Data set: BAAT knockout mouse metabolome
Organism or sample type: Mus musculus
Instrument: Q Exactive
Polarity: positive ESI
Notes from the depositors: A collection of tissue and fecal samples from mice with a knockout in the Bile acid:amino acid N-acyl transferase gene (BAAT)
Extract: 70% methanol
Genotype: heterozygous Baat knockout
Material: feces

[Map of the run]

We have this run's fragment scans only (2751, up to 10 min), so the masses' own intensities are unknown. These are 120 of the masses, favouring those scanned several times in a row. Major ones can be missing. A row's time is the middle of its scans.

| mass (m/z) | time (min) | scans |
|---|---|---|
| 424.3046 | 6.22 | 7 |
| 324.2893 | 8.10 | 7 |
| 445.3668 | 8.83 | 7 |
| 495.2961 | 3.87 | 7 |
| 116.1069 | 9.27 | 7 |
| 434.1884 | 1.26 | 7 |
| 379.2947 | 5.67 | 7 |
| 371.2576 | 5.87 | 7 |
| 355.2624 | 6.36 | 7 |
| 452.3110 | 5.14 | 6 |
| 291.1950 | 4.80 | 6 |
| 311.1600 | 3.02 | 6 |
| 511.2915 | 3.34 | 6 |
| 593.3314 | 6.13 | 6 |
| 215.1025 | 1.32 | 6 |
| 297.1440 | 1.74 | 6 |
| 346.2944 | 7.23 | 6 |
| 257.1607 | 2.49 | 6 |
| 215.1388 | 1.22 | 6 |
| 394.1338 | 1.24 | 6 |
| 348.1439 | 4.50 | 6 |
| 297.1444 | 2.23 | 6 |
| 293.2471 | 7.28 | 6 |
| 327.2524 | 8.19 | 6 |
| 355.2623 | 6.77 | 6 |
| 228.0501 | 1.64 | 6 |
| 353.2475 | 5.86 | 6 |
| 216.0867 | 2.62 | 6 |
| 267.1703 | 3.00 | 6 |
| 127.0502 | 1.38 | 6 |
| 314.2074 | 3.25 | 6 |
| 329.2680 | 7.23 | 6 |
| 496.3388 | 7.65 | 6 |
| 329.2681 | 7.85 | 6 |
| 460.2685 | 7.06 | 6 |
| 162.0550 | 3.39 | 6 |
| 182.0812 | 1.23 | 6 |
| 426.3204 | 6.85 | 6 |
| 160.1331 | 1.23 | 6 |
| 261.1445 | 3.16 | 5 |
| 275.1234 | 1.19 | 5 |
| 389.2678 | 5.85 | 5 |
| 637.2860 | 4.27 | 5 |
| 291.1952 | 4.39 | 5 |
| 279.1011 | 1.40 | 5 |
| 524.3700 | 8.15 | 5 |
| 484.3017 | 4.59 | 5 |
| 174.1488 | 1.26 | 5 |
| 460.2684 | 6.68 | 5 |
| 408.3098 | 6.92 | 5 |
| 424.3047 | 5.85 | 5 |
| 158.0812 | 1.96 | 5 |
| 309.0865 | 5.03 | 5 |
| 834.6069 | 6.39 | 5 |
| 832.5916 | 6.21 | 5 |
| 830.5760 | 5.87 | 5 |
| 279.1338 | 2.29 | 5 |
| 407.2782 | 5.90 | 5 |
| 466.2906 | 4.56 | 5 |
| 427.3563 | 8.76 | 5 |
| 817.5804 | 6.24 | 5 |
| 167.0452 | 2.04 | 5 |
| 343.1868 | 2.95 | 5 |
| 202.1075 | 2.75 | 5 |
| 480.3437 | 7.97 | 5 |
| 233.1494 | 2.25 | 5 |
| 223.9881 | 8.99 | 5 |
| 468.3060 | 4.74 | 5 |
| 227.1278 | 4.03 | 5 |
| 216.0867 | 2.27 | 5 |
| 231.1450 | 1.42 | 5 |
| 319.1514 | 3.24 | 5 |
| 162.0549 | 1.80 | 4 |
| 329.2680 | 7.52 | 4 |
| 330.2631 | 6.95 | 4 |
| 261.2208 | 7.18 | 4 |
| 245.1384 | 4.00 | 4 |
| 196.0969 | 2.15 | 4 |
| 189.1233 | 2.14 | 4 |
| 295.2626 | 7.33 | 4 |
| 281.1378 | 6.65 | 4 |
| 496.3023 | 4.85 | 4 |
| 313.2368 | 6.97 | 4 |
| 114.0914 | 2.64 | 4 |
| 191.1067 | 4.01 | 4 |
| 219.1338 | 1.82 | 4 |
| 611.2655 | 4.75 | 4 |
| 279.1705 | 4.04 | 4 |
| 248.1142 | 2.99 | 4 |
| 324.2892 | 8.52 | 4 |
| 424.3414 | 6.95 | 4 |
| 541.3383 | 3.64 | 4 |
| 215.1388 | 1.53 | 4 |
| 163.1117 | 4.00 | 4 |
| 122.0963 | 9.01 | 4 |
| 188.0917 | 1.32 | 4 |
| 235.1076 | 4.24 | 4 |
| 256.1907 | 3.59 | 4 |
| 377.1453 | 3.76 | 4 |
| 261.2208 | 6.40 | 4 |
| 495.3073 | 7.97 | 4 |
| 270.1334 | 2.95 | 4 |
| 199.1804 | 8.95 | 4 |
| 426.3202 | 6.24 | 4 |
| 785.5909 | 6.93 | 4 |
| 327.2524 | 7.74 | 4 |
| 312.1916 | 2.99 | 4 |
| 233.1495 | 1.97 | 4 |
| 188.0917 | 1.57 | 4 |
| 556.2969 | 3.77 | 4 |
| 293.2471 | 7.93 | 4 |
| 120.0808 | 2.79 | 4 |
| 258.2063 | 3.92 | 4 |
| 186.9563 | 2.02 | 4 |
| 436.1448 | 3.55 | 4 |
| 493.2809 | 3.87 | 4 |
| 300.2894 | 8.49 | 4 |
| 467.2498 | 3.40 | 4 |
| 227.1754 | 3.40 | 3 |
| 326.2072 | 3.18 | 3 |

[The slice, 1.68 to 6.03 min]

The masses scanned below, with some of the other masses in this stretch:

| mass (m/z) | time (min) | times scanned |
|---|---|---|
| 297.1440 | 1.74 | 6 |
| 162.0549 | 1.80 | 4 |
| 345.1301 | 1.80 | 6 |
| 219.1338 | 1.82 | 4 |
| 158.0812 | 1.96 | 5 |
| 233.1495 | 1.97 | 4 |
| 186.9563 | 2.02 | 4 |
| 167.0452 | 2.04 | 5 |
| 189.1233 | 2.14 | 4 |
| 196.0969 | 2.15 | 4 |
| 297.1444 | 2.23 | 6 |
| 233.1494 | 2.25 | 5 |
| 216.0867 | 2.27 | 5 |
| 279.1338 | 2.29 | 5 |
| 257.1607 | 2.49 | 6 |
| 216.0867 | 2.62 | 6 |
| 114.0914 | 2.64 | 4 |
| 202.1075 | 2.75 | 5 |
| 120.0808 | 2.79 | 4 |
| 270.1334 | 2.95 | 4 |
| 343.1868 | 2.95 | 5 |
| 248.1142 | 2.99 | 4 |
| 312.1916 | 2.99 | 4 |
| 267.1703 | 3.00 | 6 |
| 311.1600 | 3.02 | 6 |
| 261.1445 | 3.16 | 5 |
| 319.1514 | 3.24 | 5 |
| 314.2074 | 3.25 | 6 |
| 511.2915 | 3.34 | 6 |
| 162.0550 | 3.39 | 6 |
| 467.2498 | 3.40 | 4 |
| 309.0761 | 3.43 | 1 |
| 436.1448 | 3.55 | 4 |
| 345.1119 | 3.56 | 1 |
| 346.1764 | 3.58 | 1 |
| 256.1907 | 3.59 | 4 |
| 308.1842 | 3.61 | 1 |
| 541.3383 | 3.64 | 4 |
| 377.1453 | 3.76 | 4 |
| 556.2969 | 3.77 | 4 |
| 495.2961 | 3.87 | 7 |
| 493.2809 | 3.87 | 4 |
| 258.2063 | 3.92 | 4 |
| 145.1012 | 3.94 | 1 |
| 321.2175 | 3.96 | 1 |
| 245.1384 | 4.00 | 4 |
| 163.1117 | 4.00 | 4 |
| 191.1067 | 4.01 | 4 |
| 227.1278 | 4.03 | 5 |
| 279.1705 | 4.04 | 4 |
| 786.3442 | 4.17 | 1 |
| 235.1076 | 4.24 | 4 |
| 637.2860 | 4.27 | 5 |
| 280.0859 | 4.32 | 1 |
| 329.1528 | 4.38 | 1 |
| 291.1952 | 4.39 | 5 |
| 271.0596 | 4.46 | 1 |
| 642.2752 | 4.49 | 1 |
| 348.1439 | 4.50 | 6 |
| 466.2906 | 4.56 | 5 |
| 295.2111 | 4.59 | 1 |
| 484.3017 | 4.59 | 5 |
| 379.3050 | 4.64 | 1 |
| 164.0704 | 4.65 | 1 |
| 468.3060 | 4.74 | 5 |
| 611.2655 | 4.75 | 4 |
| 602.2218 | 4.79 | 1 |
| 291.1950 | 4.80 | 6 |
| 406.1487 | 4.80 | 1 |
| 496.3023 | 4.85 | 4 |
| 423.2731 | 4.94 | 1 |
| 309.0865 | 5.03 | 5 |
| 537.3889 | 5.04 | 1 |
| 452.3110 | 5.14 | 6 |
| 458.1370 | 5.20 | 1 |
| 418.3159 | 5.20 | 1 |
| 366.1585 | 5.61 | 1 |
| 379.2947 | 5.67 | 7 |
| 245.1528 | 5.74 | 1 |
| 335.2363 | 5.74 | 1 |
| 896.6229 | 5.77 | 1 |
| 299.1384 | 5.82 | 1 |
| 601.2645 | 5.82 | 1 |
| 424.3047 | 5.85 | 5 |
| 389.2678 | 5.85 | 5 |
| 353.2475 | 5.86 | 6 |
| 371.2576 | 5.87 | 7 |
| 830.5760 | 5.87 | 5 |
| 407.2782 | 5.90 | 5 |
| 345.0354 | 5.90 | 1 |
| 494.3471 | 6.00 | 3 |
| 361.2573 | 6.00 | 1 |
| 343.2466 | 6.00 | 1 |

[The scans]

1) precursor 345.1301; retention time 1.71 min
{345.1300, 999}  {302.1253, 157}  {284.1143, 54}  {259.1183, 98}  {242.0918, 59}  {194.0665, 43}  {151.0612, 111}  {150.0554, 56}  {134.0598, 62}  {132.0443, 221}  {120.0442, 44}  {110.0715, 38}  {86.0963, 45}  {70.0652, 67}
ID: Mass differences fit HNCO to 302.1253. By mass alone: 151.0612 C6H7N4O+, 86.0963 C5H12N+, 70.0652 C4H8N+. Possible markers: 86.0963 (leucine or isoleucine immonium), 70.0652 (proline immonium). Ranked ion formulas (unconfirmed): C15H17N6O4+, score 0.47.

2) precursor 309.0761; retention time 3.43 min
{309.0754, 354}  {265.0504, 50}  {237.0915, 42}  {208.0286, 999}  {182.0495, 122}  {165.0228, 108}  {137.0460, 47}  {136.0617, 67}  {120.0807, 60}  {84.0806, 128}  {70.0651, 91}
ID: Ion formula probably C11H13N6O3S+. Estimated probability 0.80. Class: Carboxylic acids and derivatives.
Assigned peaks: 309.0754 = C11H13N6O3S+ precursor | 265.0504 = C9H9N6O2S+ (loss of C2H4O) | 237.0915 = C9H13N6S+ (loss of C2O3) | 208.0286 = C7H6N5OS+ | 182.0495 = C6H8N5S+ | 165.0228 = C6H5N4S+ | 137.0460 = C5H5N4O+ | 136.0617 = C5H6N5+ | 120.0807 = C8H10N+ | 84.0806 = C5H10N+ | 70.0651 = C4H8N+

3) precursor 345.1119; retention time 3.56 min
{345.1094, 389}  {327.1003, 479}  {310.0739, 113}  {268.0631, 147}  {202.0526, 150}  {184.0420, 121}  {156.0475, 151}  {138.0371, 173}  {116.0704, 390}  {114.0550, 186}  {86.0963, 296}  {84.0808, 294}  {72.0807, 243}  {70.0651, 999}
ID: Mass differences fit H2O + NH3 to 310.0739. By mass alone: 116.0704 C5H10NO2+, 114.0550 C5H8NO2+, 86.0963 C5H12N+, 84.0808 C5H10N+, 72.0807 C4H10N+, 70.0651 C4H8N+. Possible markers: 86.0963 (leucine or isoleucine immonium), 84.0808 (lysine or pipecolate immonium), 70.0651 (proline immonium). Ranked ion formulas (unconfirmed): C14H21N2O6S+, score 0.21.

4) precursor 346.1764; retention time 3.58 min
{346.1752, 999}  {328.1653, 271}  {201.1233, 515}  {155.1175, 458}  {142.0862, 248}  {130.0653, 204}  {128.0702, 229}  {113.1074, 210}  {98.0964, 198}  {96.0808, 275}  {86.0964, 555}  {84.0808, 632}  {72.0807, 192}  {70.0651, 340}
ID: Ion formula probably C18H24N3O4+. Estimated probability 0.70.
Ranked candidates for C18H23N3O4 [M+H]+: CC(=O)NC(CCCCNCC(=O)c1c[nH]c2ccccc12)C(=O)O (in silico) (0.16) | other (0.84)
Assigned peaks: 346.1752 = C18H24N3O4+ precursor | 328.1653 = C18H22N3O3+ (loss of H2O) | 201.1233 = C9H17N2O3+ | 155.1175 = C8H15N2O+ | 142.0862 = C7H12NO2+ | 130.0653 = C9H8N+ | 128.0702 = C6H10NO2+ | 113.1074 = C6H13N2+ | 98.0964 = C6H12N+ | 96.0808 = C6H10N+ | 86.0964 = C5H12N+ | 84.0808 = C5H10N+ | 72.0807 = C4H10N+ | 70.0651 = C4H8N+

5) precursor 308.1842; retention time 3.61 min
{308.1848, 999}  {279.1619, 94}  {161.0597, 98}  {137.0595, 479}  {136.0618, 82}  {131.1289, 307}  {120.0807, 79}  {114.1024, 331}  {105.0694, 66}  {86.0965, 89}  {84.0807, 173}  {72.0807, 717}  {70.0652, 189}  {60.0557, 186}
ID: By mass alone: 136.0618 C5H6N5+, 131.1289 C5H15N4+, 120.0807 C8H10N+, 114.1024 C5H12N3+, 105.0694 C8H9+, 86.0965 C5H12N+, 84.0807 C5H10N+, 72.0807 C4H10N+, 70.0652 C4H8N+. Possible markers: 84.0807 (lysine or pipecolate immonium), 70.0652 (proline immonium).

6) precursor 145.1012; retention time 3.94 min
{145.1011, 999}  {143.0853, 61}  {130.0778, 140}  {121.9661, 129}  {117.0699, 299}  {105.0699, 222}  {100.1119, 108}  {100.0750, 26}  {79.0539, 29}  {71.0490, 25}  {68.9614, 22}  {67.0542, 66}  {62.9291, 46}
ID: Ion formula probably C11H13+. Estimated probability 0.53.
Assigned peaks: 145.1011 = C11H13+ precursor | 130.0778 = C10H10+• | 117.0699 = C9H9+ (loss of C2H4) | 105.0699 = C8H9+ (loss of C3H4) | 79.0539 = C6H7+ (loss of C5H6) | 67.0542 = C5H7+ (loss of C6H6)

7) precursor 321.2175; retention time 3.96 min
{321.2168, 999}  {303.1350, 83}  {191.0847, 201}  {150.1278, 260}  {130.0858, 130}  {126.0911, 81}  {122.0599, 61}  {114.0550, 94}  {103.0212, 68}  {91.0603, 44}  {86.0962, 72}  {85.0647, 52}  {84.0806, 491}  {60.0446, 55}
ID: By mass alone: 150.1278 C10H16N+, 130.0858 C6H12NO2+, 126.0911 C7H12NO+, 122.0599 C7H8NO+, 114.0550 C5H8NO2+, 86.0962 C5H12N+, 85.0647 C5H9O+, 84.0806 C5H10N+, 60.0446 C2H6NO+. Possible markers: 84.0806 (lysine or pipecolate immonium). Ranked ion formulas (unconfirmed): C18H29N2O3+, score 0.08.

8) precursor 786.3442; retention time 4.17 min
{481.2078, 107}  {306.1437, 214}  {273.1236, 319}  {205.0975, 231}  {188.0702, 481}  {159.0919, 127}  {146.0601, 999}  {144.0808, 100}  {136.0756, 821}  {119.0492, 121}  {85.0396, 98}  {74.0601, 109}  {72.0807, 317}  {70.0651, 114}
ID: By mass alone: 159.0919 C10H11N2+, 144.0808 C10H10N+, 136.0756 C8H10NO+, 85.0396 C3H5N2O+, 74.0601 C3H8NO+, 72.0807 C4H10N+, 70.0651 C4H8N+. Possible markers: 136.0756 (tyrosine immonium).

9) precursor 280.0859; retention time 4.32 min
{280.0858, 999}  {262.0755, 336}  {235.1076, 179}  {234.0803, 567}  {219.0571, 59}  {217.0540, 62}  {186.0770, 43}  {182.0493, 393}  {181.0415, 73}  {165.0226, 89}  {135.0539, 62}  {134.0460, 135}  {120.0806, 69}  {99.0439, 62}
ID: Likely formula C11H13N5O2S ([M+H]+, ion C11H14N5O2S+). Estimated probability 0.93. Class: Imidazopyrimidines.
Ranked candidates for C11H13N5O2S [M+H]+: CSc1nc(NCC=C(C)C(=O)O)c2[nH]cnc2n1 (in silico) (0.22) | other (0.78)
Assigned peaks: 280.0858 = C11H14N5O2S+ precursor | 262.0755 = C11H12N5OS+ (loss of H2O) | 234.0803 = C10H12N5S+ (loss of CH2O2) | 219.0571 = C9H9N5S+• | 217.0540 = C10H9N4S+ (loss of CH5NO2) | 186.0770 = C9H8N5+ (loss of C2H6O2S) | 182.0493 = C6H8N5S+ (loss of C5H6O2) | 181.0415 = C6H7N5S+• | 165.0226 = C6H5N4S+ | 135.0539 = C5H5N5+• | 134.0460 = C5H4N5+ | 120.0806 = C8H10N+ | 99.0439 = C5H7O2+

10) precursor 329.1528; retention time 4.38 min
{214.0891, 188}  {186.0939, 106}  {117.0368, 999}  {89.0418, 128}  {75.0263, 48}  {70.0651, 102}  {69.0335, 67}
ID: Ion formula probably C15H25N2O4S+. Another ion of the same compound would help confirm this. Estimated probability 0.75.
Assigned peaks: 214.0891 = C10H16NO2S+ | 186.0939 = C9H16NOS+ | 117.0368 = C5H9OS+ | 89.0418 = C4H9S+ | 75.0263 = C3H7S+ | 70.0651 = C4H8N+ | 69.0335 = C4H5O+

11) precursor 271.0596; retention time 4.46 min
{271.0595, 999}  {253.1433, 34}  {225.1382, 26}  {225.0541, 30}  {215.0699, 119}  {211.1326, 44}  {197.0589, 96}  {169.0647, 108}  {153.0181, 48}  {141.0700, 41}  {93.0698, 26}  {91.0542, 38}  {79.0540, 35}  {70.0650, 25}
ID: The ion is best explained as C15H11O5+.
Assigned peaks: 271.0595 = C15H11O5+ precursor | 225.0541 = C14H9O3+ (loss of CH2O2) | 215.0699 = C13H11O3+ (loss of C2O2) | 197.0589 = C13H9O2+ (loss of C2H2O3) | 169.0647 = C12H9O+ | 153.0181 = C7H5O4+ | 141.0700 = C11H9+ | 91.0542 = C7H7+

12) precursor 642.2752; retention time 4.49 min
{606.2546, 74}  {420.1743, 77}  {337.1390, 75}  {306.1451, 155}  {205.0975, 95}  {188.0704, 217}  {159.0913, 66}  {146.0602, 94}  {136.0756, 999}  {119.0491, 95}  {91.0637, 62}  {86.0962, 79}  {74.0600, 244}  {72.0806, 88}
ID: Likely formula C31H39N5O10 ([M+H]+, ion C31H40N5O10+). Estimated probability 0.98. Class: Carboxylic acids and derivatives.
Ranked candidates for C31H39N5O10 [M+H]+: CC(O)C(=O)NC(C(=O)NC(Cc1ccc(O)cc1)C(=O)NC(C(=O)NC(Cc1c[nH]c2ccccc12)C(=O)O)C(C)O)C(C)O (in silico) (0.21) | other (0.79)
Assigned peaks: 606.2546 = C31H36N5O8+ (loss of 2 H2O) | 420.1743 = C20H26N3O7+ | 337.1390 = C16H21N2O6+ | 306.1451 = C15H20N3O4+ | 205.0975 = C11H13N2O2+ | 188.0704 = C11H10NO2+ | 159.0913 = C10H11N2+ | 146.0602 = C9H8NO+ | 136.0756 = C8H10NO+ | 119.0491 = C8H7O+ | 86.0962 = C5H12N+ | 74.0600 = C3H8NO+ | 72.0806 = C4H10N+

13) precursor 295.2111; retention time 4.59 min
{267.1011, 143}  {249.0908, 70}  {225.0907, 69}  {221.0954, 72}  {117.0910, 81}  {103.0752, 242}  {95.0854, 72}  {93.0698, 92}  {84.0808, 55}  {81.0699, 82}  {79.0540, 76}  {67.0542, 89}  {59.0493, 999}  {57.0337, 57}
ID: Likely formula C14H30O6 ([M+H]+, ion C14H31O6+). Estimated probability 0.92. Class: Organooxygen compounds.
Ranked candidates for C14H30O6 [M+H]+: 1,4-bis[2-(2-methoxyethoxy)ethoxy]butane, COCCOCCOCCCCOCCOCCOC (0.06) | CC(O)COC(C)COCCOCC(C)OCC(C)O (0.05) | other (0.89)
Assigned peaks: 117.0910 = C6H13O2+ | 103.0752 = C5H11O2+ | 95.0854 = C7H11+ | 93.0698 = C7H9+ | 81.0699 = C6H9+ | 79.0540 = C6H7+ | 67.0542 = C5H7+ | 59.0493 = C3H7O+ | 57.0337 = C3H5O+

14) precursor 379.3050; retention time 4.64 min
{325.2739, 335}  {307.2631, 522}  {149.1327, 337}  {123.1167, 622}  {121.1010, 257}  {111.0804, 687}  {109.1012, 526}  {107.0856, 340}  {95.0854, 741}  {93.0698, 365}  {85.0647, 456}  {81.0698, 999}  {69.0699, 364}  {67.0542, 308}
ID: Likely formula C20H42O6 ([M+H]+, ion C20H43O6+). Estimated probability 0.95.
Assigned peaks: 325.2739 = C20H37O3+ (loss of 3 H2O) | 307.2631 = C20H35O2+ | 149.1327 = C11H17+ | 123.1167 = C9H15+ | 121.1010 = C9H13+ | 111.0804 = C7H11O+ | 109.1012 = C8H13+ | 107.0856 = C8H11+ | 95.0854 = C7H11+ | 93.0698 = C7H9+ | 85.0647 = C5H9O+ | 81.0698 = C6H9+ | 69.0699 = C5H9+ | 67.0542 = C5H7+

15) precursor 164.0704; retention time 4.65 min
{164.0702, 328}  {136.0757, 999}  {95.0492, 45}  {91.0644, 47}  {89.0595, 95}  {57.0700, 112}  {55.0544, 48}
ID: Composition C9H10NO2+; not identified further. Estimated probability 0.99.
Assigned peaks: 164.0702 = C9H10NO2+ precursor | 136.0757 = C8H10NO+ (loss of CO) | 95.0492 = C6H7O+ (loss of C3H3NO) | 55.0544 = C4H7+

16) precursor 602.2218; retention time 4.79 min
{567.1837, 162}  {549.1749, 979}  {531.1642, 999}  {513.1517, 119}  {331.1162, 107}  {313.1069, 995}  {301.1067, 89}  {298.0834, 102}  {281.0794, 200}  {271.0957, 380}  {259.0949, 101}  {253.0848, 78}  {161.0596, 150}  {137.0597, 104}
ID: Likely formula C30H32O12 ([M+NH4]+, ion C30H36NO12+). Estimated probability 0.94.
Assigned peaks: 567.1837 = C30H31O11+ (loss of H2O + NH3) | 549.1749 = C30H29O10+ (loss of 2 H2O + NH3) | 531.1642 = C30H27O9+ | 513.1517 = C30H25O8+ | 331.1162 = C18H19O6+ | 313.1069 = C18H17O5+ | 301.1067 = C17H17O5+ | 298.0834 = C17H14O5+• | 281.0794 = C17H13O4+ | 271.0957 = C16H15O4+ | 253.0848 = C16H13O3+ | 161.0596 = C10H9O2+ | 137.0597 = C8H9O2+

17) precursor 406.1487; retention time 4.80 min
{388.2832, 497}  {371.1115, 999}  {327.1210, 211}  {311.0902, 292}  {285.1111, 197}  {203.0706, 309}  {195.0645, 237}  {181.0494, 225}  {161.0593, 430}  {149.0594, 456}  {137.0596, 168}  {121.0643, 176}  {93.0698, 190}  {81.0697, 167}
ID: Likely formula C20H20O8 ([M+NH4]+, ion C20H24NO8+). Estimated probability 0.97.
Ranked candidates for C20H20O8 [M+NH4]+: COc1cc(C2Oc3c(OC)cc(CCC(=O)O)cc3C2C(=O)O)ccc1O (in silico) (0.09) | COc1cc(C2C(C(=O)O)C(c3ccc(O)c(OC)c3)C2C(=O)O)ccc1O (0.06) | other (0.85)
Assigned peaks: 371.1115 = C20H19O7+ (loss of H2O + NH3) | 327.1210 = C19H19O5+ (loss of CH5NO3) | 311.0902 = C18H15O5+ | 285.1111 = C17H17O4+ | 203.0706 = C12H11O3+ | 195.0645 = C10H11O4+ | 181.0494 = C9H9O4+ | 161.0593 = C10H9O2+ | 149.0594 = C9H9O2+ | 137.0596 = C8H9O2+ | 121.0643 = C8H9O+ | 93.0698 = C7H9+ | 81.0697 = C6H9+

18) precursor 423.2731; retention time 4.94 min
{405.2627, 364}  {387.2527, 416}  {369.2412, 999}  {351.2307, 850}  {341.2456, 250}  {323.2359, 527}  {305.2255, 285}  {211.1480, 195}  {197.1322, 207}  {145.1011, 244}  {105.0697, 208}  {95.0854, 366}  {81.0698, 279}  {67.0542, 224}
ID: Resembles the [M+H]+ spectrum of 3a-7,12-diketo-cholanic-acid (CC(CCC(=O)O)C1CCC2C3C(=O)CC4CC(O)CCC4(C)C3CC(=O)C12C, m/z 405.2636); the precursor differs by +H2O. That gives C24H39O6+. Reads as water added: a hydrated form, or a less dehydrated ion of the same compound. Treat the relationship as a lead only.
Assigned peaks: 405.2627 = C24H37O5+ (loss of H2O) | 387.2527 = C24H35O4+ (loss of 2 H2O) | 369.2412 = C24H33O3+ (loss of 3 H2O) | 351.2307 = C24H31O2+ | 341.2456 = C23H33O2+ | 323.2359 = C23H31O+ | 305.2255 = C23H29+ | 211.1480 = C16H19+ | 197.1322 = C15H17+ | 145.1011 = C11H13+ | 105.0697 = C8H9+ | 95.0854 = C7H11+

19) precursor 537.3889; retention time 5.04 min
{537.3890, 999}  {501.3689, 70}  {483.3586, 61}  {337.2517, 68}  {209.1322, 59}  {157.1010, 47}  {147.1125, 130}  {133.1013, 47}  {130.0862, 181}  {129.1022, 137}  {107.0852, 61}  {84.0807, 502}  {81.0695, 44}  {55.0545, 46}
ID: [M+H]+ of C30H52N2O6: Lys-CA, CC(CCC(=O)NC(CCCCN)C(=O)O)C1CCC2C3C(O)CC4CC(O)CCC4(C)C3CC(O)C12C, or an isomer much like it. Estimated probability 0.95. Class: Steroids and steroid derivatives.
Ranked candidates for C30H52N2O6 [M+H]+: Lys-CA, CC(CCC(=O)NC(CCCCN)C(=O)O)C1CCC2C3C(O)CC4CC(O)CCC4(C)C3CC(O)C12C (0.30) | other (0.70)
Assigned peaks: 537.3890 = C30H53N2O6+ precursor | 501.3689 = C30H49N2O4+ (loss of 2 H2O) | 483.3586 = C30H47N2O3+ (loss of 3 H2O) | 209.1322 = C16H17+ | 157.1010 = C12H13+ | 147.1125 = C6H15N2O2+ | 133.1013 = C10H13+ | 130.0862 = C6H12NO2+ | 129.1022 = C6H13N2O+ | 107.0852 = C8H11+ | 84.0807 = C5H10N+ | 81.0695 = C6H9+ | 55.0545 = C4H7+

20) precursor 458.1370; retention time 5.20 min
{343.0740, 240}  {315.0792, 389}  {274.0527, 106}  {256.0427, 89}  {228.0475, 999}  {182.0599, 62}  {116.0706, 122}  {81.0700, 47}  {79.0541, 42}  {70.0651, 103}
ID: Ion formula probably C22H24N3O6S+. Estimated probability 0.65. Class: Carboxylic acids and derivatives.
Ranked candidates for C22H23N3O6S [M+H]+: O=C(NC(CO)C(=O)N1CCCC1C(=O)O)C1CSC(c2ccc3ccccc3c2O)=N1 (in silico) (0.16) | other (0.84)
Assigned peaks: 343.0740 = C17H15N2O4S+ | 315.0792 = C16H15N2O3S+ | 274.0527 = C14H12NO3S+ | 256.0427 = C14H10NO2S+ | 228.0475 = C13H10NOS+ | 116.0706 = C5H10NO2+ | 81.0700 = C6H9+ | 79.0541 = C6H7+ | 70.0651 = C4H8N+

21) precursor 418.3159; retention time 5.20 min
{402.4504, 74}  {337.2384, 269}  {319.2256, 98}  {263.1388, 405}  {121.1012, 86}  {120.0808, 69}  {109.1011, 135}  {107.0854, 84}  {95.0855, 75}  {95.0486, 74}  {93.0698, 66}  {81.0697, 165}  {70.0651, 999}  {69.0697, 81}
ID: By mass alone: 121.1012 C9H13+, 120.0808 C8H10N+, 109.1011 C8H13+, 107.0854 C8H11+, 95.0855 C7H11+, 93.0698 C7H9+, 81.0697 C6H9+, 70.0651 C4H8N+, 69.0697 C5H9+. Possible markers: 70.0651 (proline immonium).

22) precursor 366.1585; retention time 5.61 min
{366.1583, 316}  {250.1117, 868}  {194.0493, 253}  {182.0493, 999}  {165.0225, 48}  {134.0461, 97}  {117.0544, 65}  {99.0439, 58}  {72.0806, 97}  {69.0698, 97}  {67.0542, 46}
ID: Likely formula C16H23N5O3S ([M+H]+, ion C16H24N5O3S+). Estimated probability 0.92. Class: Purine nucleosides.
Ranked candidates for C16H23N5O3S [M+H]+: CSc1nc(NCC=C(C)C)c2ncn(C3CC(O)C(CO)O3)c2n1 (in silico) (0.19) | other (0.81)
Assigned peaks: 366.1583 = C16H24N5O3S+ precursor | 250.1117 = C11H16N5S+ | 194.0493 = C7H8N5S+ | 182.0493 = C6H8N5S+ | 165.0225 = C6H5N4S+ | 134.0461 = C5H4N5+ | 117.0544 = C5H9O3+ | 99.0439 = C5H7O2+ | 72.0806 = C4H10N+ | 69.0698 = C5H9+ | 67.0542 = C5H7+

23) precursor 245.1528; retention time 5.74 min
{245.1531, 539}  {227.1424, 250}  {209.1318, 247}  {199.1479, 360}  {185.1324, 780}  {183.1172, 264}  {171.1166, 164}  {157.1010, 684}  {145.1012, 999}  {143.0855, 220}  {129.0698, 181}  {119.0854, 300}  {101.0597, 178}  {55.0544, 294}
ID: Composition C16H21O2+; not identified further. Estimated probability 0.99.
Assigned peaks: 245.1531 = C16H21O2+ precursor | 227.1424 = C16H19O+ (loss of H2O) | 209.1318 = C16H17+ (loss of 2 H2O) | 199.1479 = C15H19+ (loss of CH2O2) | 185.1324 = C14H17+ (loss of C2H4O2) | 183.1172 = C14H15+ (loss of C2H6O2) | 171.1166 = C13H15+ (loss of C3H6O2) | 157.1010 = C12H13+ (loss of C4H8O2) | 145.1012 = C11H13+ | 143.0855 = C11H11+ | 129.0698 = C10H9+ | 119.0854 = C9H11+ | 101.0597 = C5H9O2+ | 55.0544 = C4H7+

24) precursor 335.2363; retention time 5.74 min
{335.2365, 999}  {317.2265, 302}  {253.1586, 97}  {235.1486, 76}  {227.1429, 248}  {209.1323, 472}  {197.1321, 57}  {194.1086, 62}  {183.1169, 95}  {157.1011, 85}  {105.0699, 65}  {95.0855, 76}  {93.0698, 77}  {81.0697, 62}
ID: Ion formula probably C24H31O+. Possibly formed in the source. Estimated probability 0.85.
Assigned peaks: 335.2365 = C24H31O+ precursor | 317.2265 = C24H29+ (loss of H2O) | 253.1586 = C18H21O+ (loss of C6H10) | 235.1486 = C18H19+ | 227.1429 = C16H19O+ | 209.1323 = C16H17+ | 197.1321 = C15H17+ | 194.1086 = C15H14+• | 183.1169 = C14H15+ | 157.1011 = C12H13+ | 105.0699 = C8H9+ | 95.0855 = C7H11+ | 93.0698 = C7H9+ | 81.0697 = C6H9+

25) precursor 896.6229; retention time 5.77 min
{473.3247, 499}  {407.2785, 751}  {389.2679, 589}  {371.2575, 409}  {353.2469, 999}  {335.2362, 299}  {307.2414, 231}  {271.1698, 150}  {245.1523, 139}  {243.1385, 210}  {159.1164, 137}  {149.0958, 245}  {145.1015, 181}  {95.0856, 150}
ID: By mass alone: 159.1164 C12H15+, 149.0958 C10H13O+, 145.1015 C11H13+, 95.0856 C7H11+.

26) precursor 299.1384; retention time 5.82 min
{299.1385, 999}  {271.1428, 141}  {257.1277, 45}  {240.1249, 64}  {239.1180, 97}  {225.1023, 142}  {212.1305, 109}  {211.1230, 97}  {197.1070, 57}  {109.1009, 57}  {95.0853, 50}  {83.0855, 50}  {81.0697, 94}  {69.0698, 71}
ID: Likely formula C17H18N2O3 ([M+H]+, ion C17H19N2O3+). Estimated probability 0.93.
Assigned peaks: 299.1385 = C17H19N2O3+ precursor | 271.1428 = C16H19N2O2+ (loss of CO) | 257.1277 = C15H17N2O2+ (loss of C2H2O) | 240.1249 = C15H16N2O+• | 239.1180 = C15H15N2O+ (loss of C2H4O2) | 225.1023 = C14H13N2O+ (loss of C3H6O2) | 212.1305 = C14H16N2+• | 211.1230 = C14H15N2+ (loss of C3H4O3) | 197.1070 = C13H13N2+ | 109.1009 = C8H13+ | 95.0853 = C7H11+ | 83.0855 = C6H11+ | 81.0697 = C6H9+ | 69.0698 = C5H9+

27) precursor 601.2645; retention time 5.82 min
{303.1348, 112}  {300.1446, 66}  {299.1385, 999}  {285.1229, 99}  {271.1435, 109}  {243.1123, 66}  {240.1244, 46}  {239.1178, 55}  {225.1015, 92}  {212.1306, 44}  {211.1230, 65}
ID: Composition C33H37N4O7+; not identified further. Estimated probability 0.95. Class: Tetrapyrroles and derivatives.
Assigned peaks: 303.1348 = C16H19N2O4+ | 299.1385 = C17H19N2O3+ | 285.1229 = C16H17N2O3+ | 271.1435 = C16H19N2O2+ | 243.1123 = C14H15N2O2+ | 239.1178 = C15H15N2O+ | 225.1015 = C14H13N2O+ | 211.1230 = C14H15N2+

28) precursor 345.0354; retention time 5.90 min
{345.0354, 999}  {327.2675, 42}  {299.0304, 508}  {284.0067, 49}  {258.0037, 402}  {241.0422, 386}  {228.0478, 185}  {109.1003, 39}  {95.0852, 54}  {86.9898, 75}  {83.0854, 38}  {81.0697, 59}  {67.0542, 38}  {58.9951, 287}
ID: Likely formula C16H12N2O3S2 ([M+H]+, ion C16H13N2O3S2+). Estimated probability 0.98.
Ranked candidates for C16H12N2O3S2 [M+H]+: COc1ccc2c(ccc3nc(C4=NC(C(=O)O)CS4)sc32)c1 (in silico) (0.14) | O=C(O)C1CSC(C2=NC3=CC(C=c4cc(O)ccc4=C3)S2)=N1 (0.03) | other (0.83)
Assigned peaks: 345.0354 = C16H13N2O3S2+ precursor | 299.0304 = C15H11N2OS2+ (loss of CH2O2) | 258.0037 = C13H8NOS2+ (loss of C3H5NO2) | 241.0422 = C13H9N2OS+ | 228.0478 = C13H10NOS+ | 86.9898 = C3H3OS+ | 67.0542 = C5H7+ | 58.9951 = C2H3S+

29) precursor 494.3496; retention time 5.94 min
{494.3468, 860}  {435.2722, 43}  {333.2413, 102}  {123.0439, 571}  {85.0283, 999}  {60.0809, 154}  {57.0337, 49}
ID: Likely formula C28H47NO6 ([M+H]+, ion C28H48NO6+). Estimated probability 0.97. Class: Fatty Acyls.
Ranked candidates for C28H47NO6 [M+H]+: C[N+](C)(C)CC(CC(=O)[O-])OC(=O)CCCCCCCCCCCCCCc1cc(O)cc(O)c1 (in silico) (0.20) | other (0.80)
Assigned peaks: 494.3468 = C28H48NO6+ precursor | 435.2722 = C25H39O6+ (loss of C3H9N) | 333.2413 = C21H33O3+ | 123.0439 = C7H7O2+ | 85.0283 = C4H5O2+ | 60.0809 = C3H10N+ | 57.0337 = C3H5O+

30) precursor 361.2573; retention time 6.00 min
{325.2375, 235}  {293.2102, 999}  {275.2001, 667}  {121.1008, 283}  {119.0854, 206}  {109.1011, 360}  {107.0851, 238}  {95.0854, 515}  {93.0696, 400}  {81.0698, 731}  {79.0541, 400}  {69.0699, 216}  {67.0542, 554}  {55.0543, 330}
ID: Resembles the [M+H]+ spectrum of FA 18:1;O2 (m/z 315.2530); the precursor differs by +CH2O2. Formula C19H36O6, [M+H]+. The link is tentative.
Assigned peaks: 325.2375 = C19H33O4+ (loss of 2 H2O) | 121.1008 = C9H13+ | 119.0854 = C9H11+ | 109.1011 = C8H13+ | 107.0851 = C8H11+ | 95.0854 = C7H11+ | 93.0696 = C7H9+ | 81.0698 = C6H9+ | 79.0541 = C6H7+ | 69.0699 = C5H9+ | 67.0542 = C5H7+ | 55.0543 = C4H7+

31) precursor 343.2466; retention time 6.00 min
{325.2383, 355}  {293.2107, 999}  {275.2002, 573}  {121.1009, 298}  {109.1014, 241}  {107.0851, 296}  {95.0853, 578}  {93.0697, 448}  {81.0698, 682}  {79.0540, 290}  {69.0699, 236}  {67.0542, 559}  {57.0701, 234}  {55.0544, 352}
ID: Comes out with scan 30, and together they fit one molecule, C19H36O6, as [M+H]+ there and [M+H-H2O]+ here. The ion is then C19H35O5+.
Assigned peaks: 325.2383 = C19H33O4+ (loss of H2O) | 293.2107 = C18H29O3+ | 275.2002 = C18H27O2+ | 121.1009 = C9H13+ | 109.1014 = C8H13+ | 107.0851 = C8H11+ | 95.0853 = C7H11+ | 93.0697 = C7H9+ | 81.0698 = C6H9+ | 79.0540 = C6H7+ | 69.0699 = C5H9+ | 67.0542 = C5H7+ | 57.0701 = C4H9+ | 55.0544 = C4H7+

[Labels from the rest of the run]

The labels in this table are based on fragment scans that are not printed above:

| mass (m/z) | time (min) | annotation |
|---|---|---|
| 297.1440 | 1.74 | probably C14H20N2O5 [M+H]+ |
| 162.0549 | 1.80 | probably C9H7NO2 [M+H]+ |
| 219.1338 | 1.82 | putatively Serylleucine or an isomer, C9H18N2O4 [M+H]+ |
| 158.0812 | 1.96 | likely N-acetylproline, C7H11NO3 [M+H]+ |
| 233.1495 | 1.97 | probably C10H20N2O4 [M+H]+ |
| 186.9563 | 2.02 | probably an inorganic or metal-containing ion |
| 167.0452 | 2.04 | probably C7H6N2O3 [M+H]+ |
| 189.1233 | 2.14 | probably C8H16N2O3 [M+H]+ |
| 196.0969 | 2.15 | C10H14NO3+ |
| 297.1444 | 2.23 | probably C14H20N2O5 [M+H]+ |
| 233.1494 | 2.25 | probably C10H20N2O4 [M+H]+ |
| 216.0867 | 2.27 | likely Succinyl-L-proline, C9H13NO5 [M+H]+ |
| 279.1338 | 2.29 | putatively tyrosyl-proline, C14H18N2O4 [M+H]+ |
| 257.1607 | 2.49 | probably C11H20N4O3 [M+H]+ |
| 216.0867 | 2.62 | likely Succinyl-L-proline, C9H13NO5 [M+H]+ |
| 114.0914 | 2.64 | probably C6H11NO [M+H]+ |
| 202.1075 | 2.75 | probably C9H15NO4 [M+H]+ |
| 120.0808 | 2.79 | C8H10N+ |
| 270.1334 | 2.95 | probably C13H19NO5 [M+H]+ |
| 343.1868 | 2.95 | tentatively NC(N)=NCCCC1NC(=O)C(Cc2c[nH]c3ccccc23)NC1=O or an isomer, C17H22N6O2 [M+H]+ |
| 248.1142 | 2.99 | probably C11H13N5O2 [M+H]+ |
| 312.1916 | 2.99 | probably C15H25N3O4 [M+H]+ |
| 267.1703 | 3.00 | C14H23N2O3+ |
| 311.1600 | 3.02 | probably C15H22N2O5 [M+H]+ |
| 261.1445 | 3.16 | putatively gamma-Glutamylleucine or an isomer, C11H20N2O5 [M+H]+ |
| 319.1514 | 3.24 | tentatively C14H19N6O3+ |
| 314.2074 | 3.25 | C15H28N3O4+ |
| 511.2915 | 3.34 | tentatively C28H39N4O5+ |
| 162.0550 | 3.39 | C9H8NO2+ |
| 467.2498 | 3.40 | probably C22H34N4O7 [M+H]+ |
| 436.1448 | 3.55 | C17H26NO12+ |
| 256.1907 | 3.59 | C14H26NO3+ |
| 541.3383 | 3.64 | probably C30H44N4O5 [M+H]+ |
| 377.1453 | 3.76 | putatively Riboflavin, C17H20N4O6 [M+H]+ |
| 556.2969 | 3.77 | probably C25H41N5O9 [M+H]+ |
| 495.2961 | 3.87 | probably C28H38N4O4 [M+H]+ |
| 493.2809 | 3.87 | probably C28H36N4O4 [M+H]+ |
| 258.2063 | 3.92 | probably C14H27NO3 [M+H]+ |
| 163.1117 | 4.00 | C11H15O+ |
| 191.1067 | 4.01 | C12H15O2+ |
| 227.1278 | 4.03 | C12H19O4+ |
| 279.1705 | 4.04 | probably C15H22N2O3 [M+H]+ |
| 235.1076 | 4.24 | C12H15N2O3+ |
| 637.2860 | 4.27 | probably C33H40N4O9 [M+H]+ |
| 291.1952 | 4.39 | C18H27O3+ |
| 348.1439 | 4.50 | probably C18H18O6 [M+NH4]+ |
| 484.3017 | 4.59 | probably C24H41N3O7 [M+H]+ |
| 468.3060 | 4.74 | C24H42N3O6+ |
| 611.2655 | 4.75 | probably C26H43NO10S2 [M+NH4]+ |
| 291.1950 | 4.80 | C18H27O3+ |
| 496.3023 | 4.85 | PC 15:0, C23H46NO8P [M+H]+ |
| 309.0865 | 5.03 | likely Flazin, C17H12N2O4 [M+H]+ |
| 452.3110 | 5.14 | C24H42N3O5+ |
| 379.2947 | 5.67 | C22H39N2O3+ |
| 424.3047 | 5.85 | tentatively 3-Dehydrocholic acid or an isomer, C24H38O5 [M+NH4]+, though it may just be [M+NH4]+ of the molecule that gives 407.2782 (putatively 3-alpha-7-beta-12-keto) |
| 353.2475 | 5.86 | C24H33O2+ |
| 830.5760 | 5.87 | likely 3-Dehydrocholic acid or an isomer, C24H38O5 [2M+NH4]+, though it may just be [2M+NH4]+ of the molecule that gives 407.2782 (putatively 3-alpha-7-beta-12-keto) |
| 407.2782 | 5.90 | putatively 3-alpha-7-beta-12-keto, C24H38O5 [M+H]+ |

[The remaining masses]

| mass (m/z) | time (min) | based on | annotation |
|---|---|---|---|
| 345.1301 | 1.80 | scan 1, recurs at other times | unknown (perhaps background, or a peak's tail) |
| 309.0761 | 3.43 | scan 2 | tentatively C11H13N6O3S+ |
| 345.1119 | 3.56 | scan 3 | unknown |
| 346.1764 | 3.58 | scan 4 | tentatively C18H24N3O4+ |
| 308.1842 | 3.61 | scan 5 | unknown |
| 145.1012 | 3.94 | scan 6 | tentatively C11H13+ |
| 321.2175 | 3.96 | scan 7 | unknown |
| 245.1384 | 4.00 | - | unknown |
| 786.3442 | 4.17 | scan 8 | unknown |
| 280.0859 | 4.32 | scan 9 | probably C11H13N5O2S [M+H]+ |
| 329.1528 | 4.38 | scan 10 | tentatively C15H25N2O4S+ |
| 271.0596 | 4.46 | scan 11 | C15H11O5+ |
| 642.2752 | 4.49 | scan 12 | probably C31H39N5O10 [M+H]+ |
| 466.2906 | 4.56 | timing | probably [M+H-H2O]+ of the molecule that gives 484.3017 (C24H41N3O7) |
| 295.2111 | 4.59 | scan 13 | probably C14H30O6 [M+H]+ |
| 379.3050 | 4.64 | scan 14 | probably C20H42O6 [M+H]+ |
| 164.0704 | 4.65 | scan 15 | C9H10NO2+ |
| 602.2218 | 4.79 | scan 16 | probably C30H32O12 [M+NH4]+ |
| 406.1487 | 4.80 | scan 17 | probably C20H20O8 [M+NH4]+ |
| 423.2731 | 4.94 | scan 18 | C24H39O6+ |
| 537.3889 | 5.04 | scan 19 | Lys-CA or an isomer, C30H52N2O6 [M+H]+ |
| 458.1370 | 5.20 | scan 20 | tentatively C22H24N3O6S+ |
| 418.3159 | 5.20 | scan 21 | unknown |
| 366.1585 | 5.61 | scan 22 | probably C16H23N5O3S [M+H]+ |
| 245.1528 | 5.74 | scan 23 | C16H21O2+ |
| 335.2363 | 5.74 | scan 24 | tentatively C24H31O+ |
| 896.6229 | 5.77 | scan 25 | unknown |
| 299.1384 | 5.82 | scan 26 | probably C17H18N2O3 [M+H]+ |
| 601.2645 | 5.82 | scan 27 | C33H37N4O7+ |
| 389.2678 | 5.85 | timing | probably [M+H-H2O]+ of the molecule that gives 407.2782 (putatively 3-alpha-7-beta-12-keto) |
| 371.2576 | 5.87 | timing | probably [M+H-2H2O]+ of the molecule that gives 407.2782 (putatively 3-alpha-7-beta-12-keto) |
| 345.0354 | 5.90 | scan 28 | probably C16H12N2O3S2 [M+H]+ |
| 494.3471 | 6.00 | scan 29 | probably C28H47NO6 [M+H]+ |
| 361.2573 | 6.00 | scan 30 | probably C19H36O6 [M+H]+ |
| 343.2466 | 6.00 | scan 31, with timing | probably [M+H-H2O]+ of the molecule that gives 361.2573 (C19H36O6) |

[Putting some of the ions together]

- At 4.59 min, 2 masses probably come from one molecule, C24H41N3O7: 484.3017 [M+H]+ and 466.2906 [M+H-H2O]+.
- At 5.90 min, 3 masses probably come from one molecule, putatively 3-alpha-7-beta-12-keto (C24H38O5): 407.2782 [M+H]+, 389.2678 [M+H-H2O]+ and 371.2576 [M+H-2H2O]+.
- At 6.00 min, 2 masses probably come from one molecule, C19H36O6: 361.2573 [M+H]+ and 343.2466 [M+H-H2O]+.